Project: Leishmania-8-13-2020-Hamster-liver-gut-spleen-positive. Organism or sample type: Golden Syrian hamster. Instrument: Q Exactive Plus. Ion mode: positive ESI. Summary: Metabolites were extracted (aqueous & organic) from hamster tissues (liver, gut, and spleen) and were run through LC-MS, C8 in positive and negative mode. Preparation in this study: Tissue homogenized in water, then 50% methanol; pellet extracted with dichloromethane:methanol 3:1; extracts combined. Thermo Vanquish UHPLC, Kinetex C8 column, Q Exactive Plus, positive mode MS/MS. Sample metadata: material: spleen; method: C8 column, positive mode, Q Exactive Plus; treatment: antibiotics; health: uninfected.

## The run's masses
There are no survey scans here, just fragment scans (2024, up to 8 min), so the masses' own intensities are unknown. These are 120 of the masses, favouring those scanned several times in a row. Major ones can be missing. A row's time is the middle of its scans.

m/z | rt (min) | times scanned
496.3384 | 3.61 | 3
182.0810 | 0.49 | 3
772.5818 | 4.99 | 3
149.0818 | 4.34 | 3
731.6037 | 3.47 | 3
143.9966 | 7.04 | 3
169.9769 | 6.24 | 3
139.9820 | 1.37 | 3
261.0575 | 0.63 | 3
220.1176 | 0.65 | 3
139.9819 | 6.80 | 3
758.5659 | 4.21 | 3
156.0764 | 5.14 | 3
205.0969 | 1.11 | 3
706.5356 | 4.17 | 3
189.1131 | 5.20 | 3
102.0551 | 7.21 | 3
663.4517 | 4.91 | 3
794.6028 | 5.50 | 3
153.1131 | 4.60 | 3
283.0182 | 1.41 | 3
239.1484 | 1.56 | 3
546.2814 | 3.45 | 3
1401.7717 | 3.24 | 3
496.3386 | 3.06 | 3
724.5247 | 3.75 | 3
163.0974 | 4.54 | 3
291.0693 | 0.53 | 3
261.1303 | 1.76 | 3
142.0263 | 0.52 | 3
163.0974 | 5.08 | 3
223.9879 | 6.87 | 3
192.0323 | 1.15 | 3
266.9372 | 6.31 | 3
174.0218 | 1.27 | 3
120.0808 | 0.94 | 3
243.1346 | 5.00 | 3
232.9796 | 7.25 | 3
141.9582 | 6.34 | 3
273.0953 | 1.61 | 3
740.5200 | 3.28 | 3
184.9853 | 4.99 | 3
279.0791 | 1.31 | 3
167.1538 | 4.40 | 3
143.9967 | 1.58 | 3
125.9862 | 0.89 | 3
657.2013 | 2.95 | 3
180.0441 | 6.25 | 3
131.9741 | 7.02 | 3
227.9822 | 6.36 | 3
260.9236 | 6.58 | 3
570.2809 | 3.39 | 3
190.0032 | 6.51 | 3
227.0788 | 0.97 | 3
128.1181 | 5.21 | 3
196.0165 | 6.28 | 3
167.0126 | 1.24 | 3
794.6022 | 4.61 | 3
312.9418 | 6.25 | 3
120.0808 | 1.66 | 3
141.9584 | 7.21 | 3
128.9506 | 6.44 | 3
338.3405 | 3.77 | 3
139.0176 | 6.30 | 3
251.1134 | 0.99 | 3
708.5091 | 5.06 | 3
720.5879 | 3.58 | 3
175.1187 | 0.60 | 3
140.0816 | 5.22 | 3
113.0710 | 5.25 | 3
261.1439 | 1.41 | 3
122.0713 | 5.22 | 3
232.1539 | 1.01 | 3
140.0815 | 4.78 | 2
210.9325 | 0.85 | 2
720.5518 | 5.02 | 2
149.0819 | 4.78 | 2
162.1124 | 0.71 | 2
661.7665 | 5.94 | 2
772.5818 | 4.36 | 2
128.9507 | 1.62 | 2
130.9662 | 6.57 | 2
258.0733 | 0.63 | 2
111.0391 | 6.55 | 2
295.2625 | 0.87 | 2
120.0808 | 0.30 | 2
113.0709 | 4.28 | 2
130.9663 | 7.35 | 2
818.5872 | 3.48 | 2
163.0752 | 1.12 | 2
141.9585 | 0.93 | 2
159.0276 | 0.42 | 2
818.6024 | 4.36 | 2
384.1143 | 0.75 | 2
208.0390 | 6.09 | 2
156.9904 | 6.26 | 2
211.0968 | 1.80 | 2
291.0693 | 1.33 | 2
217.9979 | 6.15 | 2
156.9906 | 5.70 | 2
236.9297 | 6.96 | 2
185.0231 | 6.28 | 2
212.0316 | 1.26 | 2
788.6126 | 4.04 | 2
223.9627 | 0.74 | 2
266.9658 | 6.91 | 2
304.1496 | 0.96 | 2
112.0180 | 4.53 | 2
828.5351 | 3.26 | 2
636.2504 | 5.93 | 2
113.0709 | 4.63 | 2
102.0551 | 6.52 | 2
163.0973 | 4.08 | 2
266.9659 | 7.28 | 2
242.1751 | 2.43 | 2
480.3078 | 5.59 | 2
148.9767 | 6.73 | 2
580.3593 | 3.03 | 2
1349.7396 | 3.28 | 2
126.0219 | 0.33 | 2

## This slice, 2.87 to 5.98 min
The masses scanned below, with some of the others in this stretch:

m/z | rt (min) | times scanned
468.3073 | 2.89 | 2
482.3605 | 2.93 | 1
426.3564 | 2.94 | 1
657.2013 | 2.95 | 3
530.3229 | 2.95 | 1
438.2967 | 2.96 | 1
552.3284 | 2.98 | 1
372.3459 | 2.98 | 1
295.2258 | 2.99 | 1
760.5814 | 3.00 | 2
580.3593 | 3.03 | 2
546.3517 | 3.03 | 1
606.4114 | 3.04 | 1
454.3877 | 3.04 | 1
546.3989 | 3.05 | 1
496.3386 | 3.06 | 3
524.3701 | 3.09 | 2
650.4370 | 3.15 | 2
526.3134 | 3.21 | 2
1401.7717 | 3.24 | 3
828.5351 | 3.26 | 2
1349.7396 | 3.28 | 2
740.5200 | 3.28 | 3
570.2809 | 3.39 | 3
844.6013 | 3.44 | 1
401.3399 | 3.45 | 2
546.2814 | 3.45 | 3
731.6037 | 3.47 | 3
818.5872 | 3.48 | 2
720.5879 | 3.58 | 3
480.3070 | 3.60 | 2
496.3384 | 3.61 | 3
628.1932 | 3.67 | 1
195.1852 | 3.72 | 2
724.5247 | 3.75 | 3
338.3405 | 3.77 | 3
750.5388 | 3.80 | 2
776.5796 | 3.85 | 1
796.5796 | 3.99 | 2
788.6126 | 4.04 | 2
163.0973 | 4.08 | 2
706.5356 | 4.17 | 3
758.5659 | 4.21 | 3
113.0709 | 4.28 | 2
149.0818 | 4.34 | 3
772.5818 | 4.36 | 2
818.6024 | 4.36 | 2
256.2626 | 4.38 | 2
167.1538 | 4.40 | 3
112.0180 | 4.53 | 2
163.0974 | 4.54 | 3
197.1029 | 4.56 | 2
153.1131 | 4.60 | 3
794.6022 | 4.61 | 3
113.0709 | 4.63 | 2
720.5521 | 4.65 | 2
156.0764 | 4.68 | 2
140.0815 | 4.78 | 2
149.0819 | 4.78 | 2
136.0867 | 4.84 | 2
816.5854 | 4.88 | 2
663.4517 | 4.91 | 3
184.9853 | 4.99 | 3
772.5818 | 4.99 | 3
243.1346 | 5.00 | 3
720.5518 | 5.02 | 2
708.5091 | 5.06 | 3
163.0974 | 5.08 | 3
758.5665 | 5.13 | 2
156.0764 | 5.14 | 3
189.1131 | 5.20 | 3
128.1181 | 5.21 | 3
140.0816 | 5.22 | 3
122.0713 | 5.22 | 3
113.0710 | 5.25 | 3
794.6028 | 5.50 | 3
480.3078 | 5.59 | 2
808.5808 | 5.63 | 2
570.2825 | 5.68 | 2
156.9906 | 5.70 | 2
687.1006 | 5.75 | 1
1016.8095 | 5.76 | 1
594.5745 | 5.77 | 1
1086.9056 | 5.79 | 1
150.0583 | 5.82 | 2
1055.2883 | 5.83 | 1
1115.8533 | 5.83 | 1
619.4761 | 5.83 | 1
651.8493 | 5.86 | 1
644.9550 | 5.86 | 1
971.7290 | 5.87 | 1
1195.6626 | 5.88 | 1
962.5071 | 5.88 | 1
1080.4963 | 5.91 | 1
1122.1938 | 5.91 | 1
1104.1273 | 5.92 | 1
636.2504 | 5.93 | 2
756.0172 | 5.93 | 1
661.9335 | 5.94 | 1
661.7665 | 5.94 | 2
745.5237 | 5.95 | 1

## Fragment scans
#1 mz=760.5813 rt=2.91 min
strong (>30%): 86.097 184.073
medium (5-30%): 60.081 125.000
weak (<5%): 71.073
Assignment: Peaks explained: 184.073 C5H15NO4P+, 125.000 C2H6O4P+, 86.097 C5H12N+, 60.081 C3H10N+. Level 3: PC 34:1 | C42H82NO8P | [M+H]+. Sum composition; the individual chains are not resolved.

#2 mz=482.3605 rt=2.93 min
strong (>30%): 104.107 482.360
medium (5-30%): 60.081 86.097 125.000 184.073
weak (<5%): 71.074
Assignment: Fragments: 104.107 C5H14NO+, 86.097 C5H12N+. [M+H]+ of LPC O-16:0, C24H52NO6P; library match, given at the level the spectrum supports. Class: ether lysophosphatidylcholine.

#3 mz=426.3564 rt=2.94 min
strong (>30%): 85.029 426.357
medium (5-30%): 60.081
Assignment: Assigned ions: 85.029 C4H5O2+, 60.081 C3H10N+. Ion formula C25H48NO4+; adduct and structure open. Likely class: Fatty Acyls.

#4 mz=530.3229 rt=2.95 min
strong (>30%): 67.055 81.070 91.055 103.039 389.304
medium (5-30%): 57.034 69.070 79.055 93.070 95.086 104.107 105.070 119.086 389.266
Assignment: Assigned product ions: 389.304 C25H41O3+, 91.055 C7H7+, 67.055 C5H7+. [M+H]+ of LPE 22:4, C27H48NO7P (rule-based lipid annotation).

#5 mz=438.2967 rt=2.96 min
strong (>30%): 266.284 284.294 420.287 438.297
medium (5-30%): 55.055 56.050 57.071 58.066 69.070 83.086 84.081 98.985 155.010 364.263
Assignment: Fragments: 420.287 C21H43NO5P+, 284.294 C18H38NO+, 266.284 C18H36N+. Tentative: LPE O-16:1 (C21H44NO6P, [M+H]+). Compound class: ether lysophosphatidylethanolamine.

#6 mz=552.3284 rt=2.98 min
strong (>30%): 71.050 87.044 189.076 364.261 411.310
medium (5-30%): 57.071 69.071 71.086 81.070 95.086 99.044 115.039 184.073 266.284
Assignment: Peaks explained: 411.310 C24H43O5+, 364.261 C18H39NO4P+, 71.050 C4H7O+. Ion formula C26H51NO9P+; adduct and structure open. Likely class: Glycerophospholipids.

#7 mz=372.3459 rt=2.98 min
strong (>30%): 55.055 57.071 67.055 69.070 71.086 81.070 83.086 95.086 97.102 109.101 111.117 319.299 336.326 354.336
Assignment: Assigned product ions: 97.102 C7H13+, 83.086 C6H11+, 81.070 C6H9+, 69.070 C5H9+. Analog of FA 22:1 amide; mass difference +34.0055, +H2O2. 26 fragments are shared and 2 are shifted. So [M+H]+ of C22H45NO3. Treat the relationship as a lead only.

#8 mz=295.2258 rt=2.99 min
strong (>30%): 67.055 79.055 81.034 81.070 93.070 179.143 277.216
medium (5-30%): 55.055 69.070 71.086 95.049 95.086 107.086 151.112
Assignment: Assigned ions: 277.216 C18H29O2+, 93.070 C7H9+, 81.070 C6H9+, 67.055 C5H7+. Ion formula C18H31O3+; adduct and structure open.

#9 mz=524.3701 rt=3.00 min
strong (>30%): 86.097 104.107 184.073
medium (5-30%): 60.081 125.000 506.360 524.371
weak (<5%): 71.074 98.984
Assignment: Assigned ions: 506.360 C26H53NO6P+, 184.073 C5H15NO4P+, 125.000 C2H6O4P+, 104.107 C5H14NO+, 86.097 C5H12N+, 60.081 C3H10N+. lysophosphatidylcholine; LPC 18:0; C26H54NO7P; [M+H]+.

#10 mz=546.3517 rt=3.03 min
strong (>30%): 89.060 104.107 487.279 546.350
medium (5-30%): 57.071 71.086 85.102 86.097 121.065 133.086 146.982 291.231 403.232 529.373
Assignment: Comes out with scan 9, and together they fit one molecule, C26H54NO7P, as [M+H]+ there and [M+Na]+ here. Fragment formulas: 487.279 C23H45NaO7P+, 104.107 C5H14NO+, 71.086 C5H11+. Lipid LPC 18:0 (C26H54NO7P, [M+Na]+); chains and positions are not fixed.

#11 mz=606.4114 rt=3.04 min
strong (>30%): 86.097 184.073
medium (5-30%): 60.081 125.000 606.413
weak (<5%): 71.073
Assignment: Fragments: 184.073 C5H15NO4P+, 125.000 C2H6O4P+, 86.097 C5H12N+. Ion C31H61NO8P+, likely [M+H]+ of C31H60NO8P; structure open. Likely class: Glycerophospholipids.

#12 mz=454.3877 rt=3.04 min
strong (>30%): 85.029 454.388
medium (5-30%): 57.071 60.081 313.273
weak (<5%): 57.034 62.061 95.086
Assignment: Fragments: 313.273 C19H37O3+, 85.029 C4H5O2+, 60.081 C3H10N+. Level 3: CAR 20:1 | C27H51NO4 | [M+H]+. Double-bond position and branching are not determined.

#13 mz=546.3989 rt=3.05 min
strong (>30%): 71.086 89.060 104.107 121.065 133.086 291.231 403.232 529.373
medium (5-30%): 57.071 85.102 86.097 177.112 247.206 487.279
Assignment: Fragment formulas: 529.373 C29H53O8+, 71.086 C5H11+. Ion formula C29H56NO8+; adduct and structure open.

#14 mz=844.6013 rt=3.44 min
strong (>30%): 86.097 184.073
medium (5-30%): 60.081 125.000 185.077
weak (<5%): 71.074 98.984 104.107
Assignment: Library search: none. No confident formula. Small ions: 86.097 C5H12N+, 60.081 C3H10N+.

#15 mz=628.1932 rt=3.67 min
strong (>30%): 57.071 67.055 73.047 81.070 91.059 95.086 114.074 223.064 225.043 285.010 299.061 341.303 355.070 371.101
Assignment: Reads as siloxane background ion.

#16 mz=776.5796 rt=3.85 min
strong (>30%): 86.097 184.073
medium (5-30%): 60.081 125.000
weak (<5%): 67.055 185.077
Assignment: Assigned product ions: 184.073 C5H15NO4P+, 125.000 C2H6O4P+, 86.097 C5H12N+. Ion C42H83NO9P+, likely [M+H]+ of C42H82NO9P; structure open. Likely class: Glycerophospholipids.

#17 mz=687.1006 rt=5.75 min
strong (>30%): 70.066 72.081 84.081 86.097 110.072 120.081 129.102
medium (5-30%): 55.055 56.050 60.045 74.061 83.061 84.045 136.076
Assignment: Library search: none. No confident formula. Small ions: 120.081 C8H10N+, 86.097 C5H12N+, 84.081 C5H10N+, 72.081 C4H10N+, 70.066 C4H8N+. Often a marker: 120.081 (phenylalanine immonium), 84.081 (lysine or pipecolate immonium), 70.066 (proline immonium); isomers are possible.

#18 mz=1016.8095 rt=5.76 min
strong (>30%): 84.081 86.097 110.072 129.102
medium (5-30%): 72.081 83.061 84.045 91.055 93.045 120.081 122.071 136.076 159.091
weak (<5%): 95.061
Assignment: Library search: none. No confident formula. Small ions: 120.081 C8H10N+, 86.097 C5H12N+, 84.081 C5H10N+, 83.061 C4H7N2+, 72.081 C4H10N+. Often a marker: 120.081 (phenylalanine immonium), 84.081 (lysine or pipecolate immonium); isomers are possible.

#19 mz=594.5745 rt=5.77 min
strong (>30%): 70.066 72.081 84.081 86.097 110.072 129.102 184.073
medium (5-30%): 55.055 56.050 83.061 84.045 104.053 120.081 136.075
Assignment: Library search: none. No confident formula. Small ions: 120.081 C8H10N+, 86.097 C5H12N+, 84.081 C5H10N+, 72.081 C4H10N+, 70.066 C4H8N+. Often a marker: 120.081 (phenylalanine immonium), 84.081 (lysine or pipecolate immonium), 70.066 (proline immonium); isomers are possible.

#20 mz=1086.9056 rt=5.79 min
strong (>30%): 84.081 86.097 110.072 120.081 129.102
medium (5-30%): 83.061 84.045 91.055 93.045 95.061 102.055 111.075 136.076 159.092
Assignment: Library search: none. No confident formula. Small ions: 120.081 C8H10N+, 86.097 C5H12N+, 84.081 C5H10N+, 84.045 C4H6NO+, 83.061 C4H7N2+. Often a marker: 120.081 (phenylalanine immonium), 84.081 (lysine or pipecolate immonium), 84.045 (glutamate or glutamine fragment); isomers are possible.

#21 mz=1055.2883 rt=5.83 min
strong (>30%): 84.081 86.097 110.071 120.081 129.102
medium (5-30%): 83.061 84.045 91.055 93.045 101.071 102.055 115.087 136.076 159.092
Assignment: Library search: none. No confident formula. Small ions: 120.081 C8H10N+, 86.097 C5H12N+, 84.081 C5H10N+, 84.045 C4H6NO+, 83.061 C4H7N2+. Often a marker: 120.081 (phenylalanine immonium), 84.081 (lysine or pipecolate immonium), 84.045 (glutamate or glutamine fragment); isomers are possible.

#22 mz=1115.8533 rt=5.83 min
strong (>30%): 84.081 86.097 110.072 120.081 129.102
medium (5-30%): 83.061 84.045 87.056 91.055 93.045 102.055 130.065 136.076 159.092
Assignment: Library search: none. No confident formula. Small ions: 120.081 C8H10N+, 86.097 C5H12N+, 84.081 C5H10N+, 84.045 C4H6NO+, 83.061 C4H7N2+. Often a marker: 120.081 (phenylalanine immonium), 84.081 (lysine or pipecolate immonium), 84.045 (glutamate or glutamine fragment); isomers are possible.

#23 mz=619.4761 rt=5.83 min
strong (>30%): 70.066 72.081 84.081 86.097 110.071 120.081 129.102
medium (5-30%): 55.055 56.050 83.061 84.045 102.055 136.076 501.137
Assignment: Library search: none. No confident formula. Small ions: 120.081 C8H10N+, 86.097 C5H12N+, 84.081 C5H10N+, 72.081 C4H10N+, 70.066 C4H8N+. Often a marker: 120.081 (phenylalanine immonium), 84.081 (lysine or pipecolate immonium), 70.066 (proline immonium); isomers are possible.

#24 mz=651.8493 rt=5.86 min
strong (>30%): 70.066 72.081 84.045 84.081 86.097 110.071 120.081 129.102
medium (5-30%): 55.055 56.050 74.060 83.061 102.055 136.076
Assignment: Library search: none. No confident formula. Small ions: 120.081 C8H10N+, 86.097 C5H12N+, 84.081 C5H10N+, 72.081 C4H10N+, 70.066 C4H8N+. Often a marker: 120.081 (phenylalanine immonium), 84.081 (lysine or pipecolate immonium), 70.066 (proline immonium); isomers are possible.

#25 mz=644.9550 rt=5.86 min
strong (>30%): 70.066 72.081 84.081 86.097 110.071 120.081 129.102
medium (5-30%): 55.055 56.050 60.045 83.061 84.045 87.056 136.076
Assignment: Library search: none. No confident formula. Small ions: 120.081 C8H10N+, 86.097 C5H12N+, 84.081 C5H10N+, 72.081 C4H10N+, 70.066 C4H8N+. Often a marker: 120.081 (phenylalanine immonium), 84.081 (lysine or pipecolate immonium), 70.066 (proline immonium); isomers are possible.

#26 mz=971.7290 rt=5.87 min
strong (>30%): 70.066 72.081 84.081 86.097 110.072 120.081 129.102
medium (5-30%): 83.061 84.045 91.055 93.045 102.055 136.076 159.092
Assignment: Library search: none. No confident formula. Small ions: 120.081 C8H10N+, 86.097 C5H12N+, 84.081 C5H10N+, 72.081 C4H10N+, 70.066 C4H8N+. Often a marker: 120.081 (phenylalanine immonium), 84.081 (lysine or pipecolate immonium), 70.066 (proline immonium); isomers are possible.

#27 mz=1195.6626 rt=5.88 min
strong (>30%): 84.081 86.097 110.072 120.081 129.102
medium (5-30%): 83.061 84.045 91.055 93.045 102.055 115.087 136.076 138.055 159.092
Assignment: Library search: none. No confident formula. Small ions: 120.081 C8H10N+, 86.097 C5H12N+, 84.081 C5H10N+, 84.045 C4H6NO+, 83.061 C4H7N2+. Often a marker: 120.081 (phenylalanine immonium), 84.081 (lysine or pipecolate immonium), 84.045 (glutamate or glutamine fragment); isomers are possible.

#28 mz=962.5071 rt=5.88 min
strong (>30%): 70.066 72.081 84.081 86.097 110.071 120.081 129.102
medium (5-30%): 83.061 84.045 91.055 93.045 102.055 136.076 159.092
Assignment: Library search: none. No confident formula. Small ions: 120.081 C8H10N+, 86.097 C5H12N+, 84.081 C5H10N+, 72.081 C4H10N+, 70.066 C4H8N+. Often a marker: 120.081 (phenylalanine immonium), 84.081 (lysine or pipecolate immonium), 70.066 (proline immonium); isomers are possible.

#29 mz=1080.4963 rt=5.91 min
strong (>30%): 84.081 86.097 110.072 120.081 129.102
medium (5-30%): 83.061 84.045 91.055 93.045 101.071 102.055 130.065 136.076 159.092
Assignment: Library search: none. No confident formula. Small ions: 120.081 C8H10N+, 86.097 C5H12N+, 84.081 C5H10N+, 84.045 C4H6NO+, 83.061 C4H7N2+. Often a marker: 120.081 (phenylalanine immonium), 84.081 (lysine or pipecolate immonium), 84.045 (glutamate or glutamine fragment); isomers are possible.

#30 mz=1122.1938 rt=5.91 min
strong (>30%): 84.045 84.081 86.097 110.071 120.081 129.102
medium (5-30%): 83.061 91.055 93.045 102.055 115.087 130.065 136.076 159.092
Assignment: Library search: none. No confident formula. Small ions: 120.081 C8H10N+, 86.097 C5H12N+, 84.081 C5H10N+, 84.045 C4H6NO+, 83.061 C4H7N2+. Often a marker: 120.081 (phenylalanine immonium), 84.081 (lysine or pipecolate immonium), 84.045 (glutamate or glutamine fragment); isomers are possible.

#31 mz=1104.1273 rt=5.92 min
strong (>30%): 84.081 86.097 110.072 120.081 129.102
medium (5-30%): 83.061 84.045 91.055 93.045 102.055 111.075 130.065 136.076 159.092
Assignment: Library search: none. No confident formula. Small ions: 120.081 C8H10N+, 86.097 C5H12N+, 84.081 C5H10N+, 84.045 C4H6NO+, 83.061 C4H7N2+. Often a marker: 120.081 (phenylalanine immonium), 86.097 (leucine or isoleucine immonium), 84.081 (lysine or pipecolate immonium); isomers are possible.

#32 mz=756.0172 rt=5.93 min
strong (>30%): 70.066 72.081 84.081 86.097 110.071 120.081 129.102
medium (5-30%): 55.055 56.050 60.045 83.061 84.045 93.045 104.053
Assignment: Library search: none. No confident formula. Small ions: 120.081 C8H10N+, 86.097 C5H12N+, 84.081 C5H10N+, 72.081 C4H10N+, 70.066 C4H8N+. Often a marker: 120.081 (phenylalanine immonium), 86.097 (leucine or isoleucine immonium), 84.081 (lysine or pipecolate immonium); isomers are possible.

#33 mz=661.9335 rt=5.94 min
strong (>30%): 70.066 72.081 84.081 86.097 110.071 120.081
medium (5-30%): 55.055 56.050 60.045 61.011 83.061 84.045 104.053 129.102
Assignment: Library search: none. No confident formula. Small ions: 120.081 C8H10N+, 86.097 C5H12N+, 84.081 C5H10N+, 72.081 C4H10N+, 70.066 C4H8N+. Often a marker: 120.081 (phenylalanine immonium), 86.097 (leucine or isoleucine immonium), 84.081 (lysine or pipecolate immonium); isomers are possible.

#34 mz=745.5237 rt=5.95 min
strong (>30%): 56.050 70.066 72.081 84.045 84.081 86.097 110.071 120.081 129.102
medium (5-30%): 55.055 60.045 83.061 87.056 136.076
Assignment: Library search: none. No confident formula. Small ions: 120.081 C8H10N+, 86.097 C5H12N+, 84.081 C5H10N+, 72.081 C4H10N+, 70.066 C4H8N+. Often a marker: 120.081 (phenylalanine immonium), 84.081 (lysine or pipecolate immonium), 70.066 (proline immonium); isomers are possible.

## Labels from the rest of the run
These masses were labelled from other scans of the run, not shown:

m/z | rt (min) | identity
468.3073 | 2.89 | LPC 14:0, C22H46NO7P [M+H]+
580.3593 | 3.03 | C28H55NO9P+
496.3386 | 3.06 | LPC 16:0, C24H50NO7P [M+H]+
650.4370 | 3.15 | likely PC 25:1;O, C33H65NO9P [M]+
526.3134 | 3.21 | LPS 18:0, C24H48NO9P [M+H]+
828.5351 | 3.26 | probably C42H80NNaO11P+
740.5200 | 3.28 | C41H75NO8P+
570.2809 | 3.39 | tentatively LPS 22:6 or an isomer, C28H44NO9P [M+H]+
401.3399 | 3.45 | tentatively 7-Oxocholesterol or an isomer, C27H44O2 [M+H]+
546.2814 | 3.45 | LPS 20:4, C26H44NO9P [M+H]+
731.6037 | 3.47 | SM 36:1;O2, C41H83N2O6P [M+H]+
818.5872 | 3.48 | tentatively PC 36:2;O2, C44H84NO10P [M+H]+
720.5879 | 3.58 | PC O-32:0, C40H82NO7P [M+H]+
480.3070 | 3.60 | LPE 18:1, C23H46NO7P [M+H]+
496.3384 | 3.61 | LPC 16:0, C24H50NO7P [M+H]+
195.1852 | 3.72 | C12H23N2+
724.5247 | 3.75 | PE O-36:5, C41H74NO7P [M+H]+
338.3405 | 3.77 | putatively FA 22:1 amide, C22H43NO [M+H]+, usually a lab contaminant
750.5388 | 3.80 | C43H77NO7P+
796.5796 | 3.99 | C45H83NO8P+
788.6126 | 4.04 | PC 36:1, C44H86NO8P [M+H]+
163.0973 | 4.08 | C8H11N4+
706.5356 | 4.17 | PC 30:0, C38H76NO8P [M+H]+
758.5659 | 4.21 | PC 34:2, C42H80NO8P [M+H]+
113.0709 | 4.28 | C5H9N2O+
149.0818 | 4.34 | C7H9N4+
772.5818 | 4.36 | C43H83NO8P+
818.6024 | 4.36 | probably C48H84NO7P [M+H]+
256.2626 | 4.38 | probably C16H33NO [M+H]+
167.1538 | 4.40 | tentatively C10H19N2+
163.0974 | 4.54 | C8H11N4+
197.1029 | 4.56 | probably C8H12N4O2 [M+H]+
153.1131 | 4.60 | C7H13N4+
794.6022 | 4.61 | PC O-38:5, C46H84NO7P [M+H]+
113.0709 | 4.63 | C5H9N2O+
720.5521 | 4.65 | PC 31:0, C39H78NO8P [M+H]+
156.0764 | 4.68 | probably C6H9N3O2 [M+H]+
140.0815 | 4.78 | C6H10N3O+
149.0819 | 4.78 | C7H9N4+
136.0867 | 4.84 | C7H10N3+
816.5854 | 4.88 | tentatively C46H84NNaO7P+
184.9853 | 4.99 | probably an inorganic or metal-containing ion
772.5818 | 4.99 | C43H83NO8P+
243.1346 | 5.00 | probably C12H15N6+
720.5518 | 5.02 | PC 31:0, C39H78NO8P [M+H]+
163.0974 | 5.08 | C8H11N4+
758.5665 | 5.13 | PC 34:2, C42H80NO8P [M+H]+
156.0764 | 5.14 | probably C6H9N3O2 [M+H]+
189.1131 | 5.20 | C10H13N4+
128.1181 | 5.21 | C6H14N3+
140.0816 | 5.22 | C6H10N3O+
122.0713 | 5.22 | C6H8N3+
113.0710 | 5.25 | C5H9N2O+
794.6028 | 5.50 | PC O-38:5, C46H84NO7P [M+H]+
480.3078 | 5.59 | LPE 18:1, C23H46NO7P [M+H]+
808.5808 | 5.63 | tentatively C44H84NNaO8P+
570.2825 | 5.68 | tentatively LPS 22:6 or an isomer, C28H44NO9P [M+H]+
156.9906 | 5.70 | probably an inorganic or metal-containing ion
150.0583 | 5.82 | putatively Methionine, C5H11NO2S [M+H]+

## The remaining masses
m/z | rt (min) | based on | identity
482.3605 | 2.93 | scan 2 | putatively LPC O-16:0, C24H52NO6P [M+H]+
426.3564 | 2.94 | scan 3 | C25H48NO4+
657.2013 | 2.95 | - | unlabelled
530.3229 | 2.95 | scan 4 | LPE 22:4, C27H48NO7P [M+H]+
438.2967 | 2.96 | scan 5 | tentatively LPE O-16:1 or an isomer, C21H44NO6P [M+H]+
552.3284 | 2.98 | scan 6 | C26H51NO9P+
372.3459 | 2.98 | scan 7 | probably C22H45NO3 [M+H]+
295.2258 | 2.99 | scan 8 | C18H31O3+
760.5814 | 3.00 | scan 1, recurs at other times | PC 34:1, C42H82NO8P [M+H]+ (perhaps background, or a peak's tail)
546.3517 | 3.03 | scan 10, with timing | probably [M+Na]+ of the molecule that gives 524.3701 (LPC 18:0)
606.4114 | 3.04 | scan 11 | probably C31H60NO8P [M+H]+
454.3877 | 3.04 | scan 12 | CAR 20:1, C27H51NO4 [M+H]+
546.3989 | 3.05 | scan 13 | C29H56NO8+, in a PEG-type series, so probably a contaminant
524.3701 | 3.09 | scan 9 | LPC 18:0, C26H54NO7P [M+H]+
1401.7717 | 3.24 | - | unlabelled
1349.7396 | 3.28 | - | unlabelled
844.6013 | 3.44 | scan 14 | unlabelled
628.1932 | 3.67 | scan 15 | probably a siloxane background ion
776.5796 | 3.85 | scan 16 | probably C42H82NO9P [M+H]+
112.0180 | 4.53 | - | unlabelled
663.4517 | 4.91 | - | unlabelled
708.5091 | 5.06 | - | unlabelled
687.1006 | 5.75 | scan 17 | unlabelled
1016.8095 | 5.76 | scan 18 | unlabelled
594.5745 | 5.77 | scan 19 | unlabelled
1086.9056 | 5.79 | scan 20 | unlabelled
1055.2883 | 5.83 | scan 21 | unlabelled
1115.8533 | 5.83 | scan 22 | unlabelled
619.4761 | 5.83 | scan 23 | unlabelled
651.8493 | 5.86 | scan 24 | unlabelled
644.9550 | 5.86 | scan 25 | unlabelled
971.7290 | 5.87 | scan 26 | unlabelled
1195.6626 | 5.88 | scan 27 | unlabelled
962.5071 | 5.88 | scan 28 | unlabelled
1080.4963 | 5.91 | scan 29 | unlabelled
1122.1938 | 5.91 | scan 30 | unlabelled
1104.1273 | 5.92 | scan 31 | unlabelled
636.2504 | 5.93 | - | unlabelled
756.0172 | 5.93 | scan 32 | unlabelled
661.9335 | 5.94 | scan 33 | unlabelled
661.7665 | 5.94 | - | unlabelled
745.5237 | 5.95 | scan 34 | unlabelled

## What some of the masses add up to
- At 3.09 min, 2 masses probably come from one molecule, LPC 18:0 (C26H54NO7P): 524.3701 [M+H]+ and 546.3517 [M+Na]+.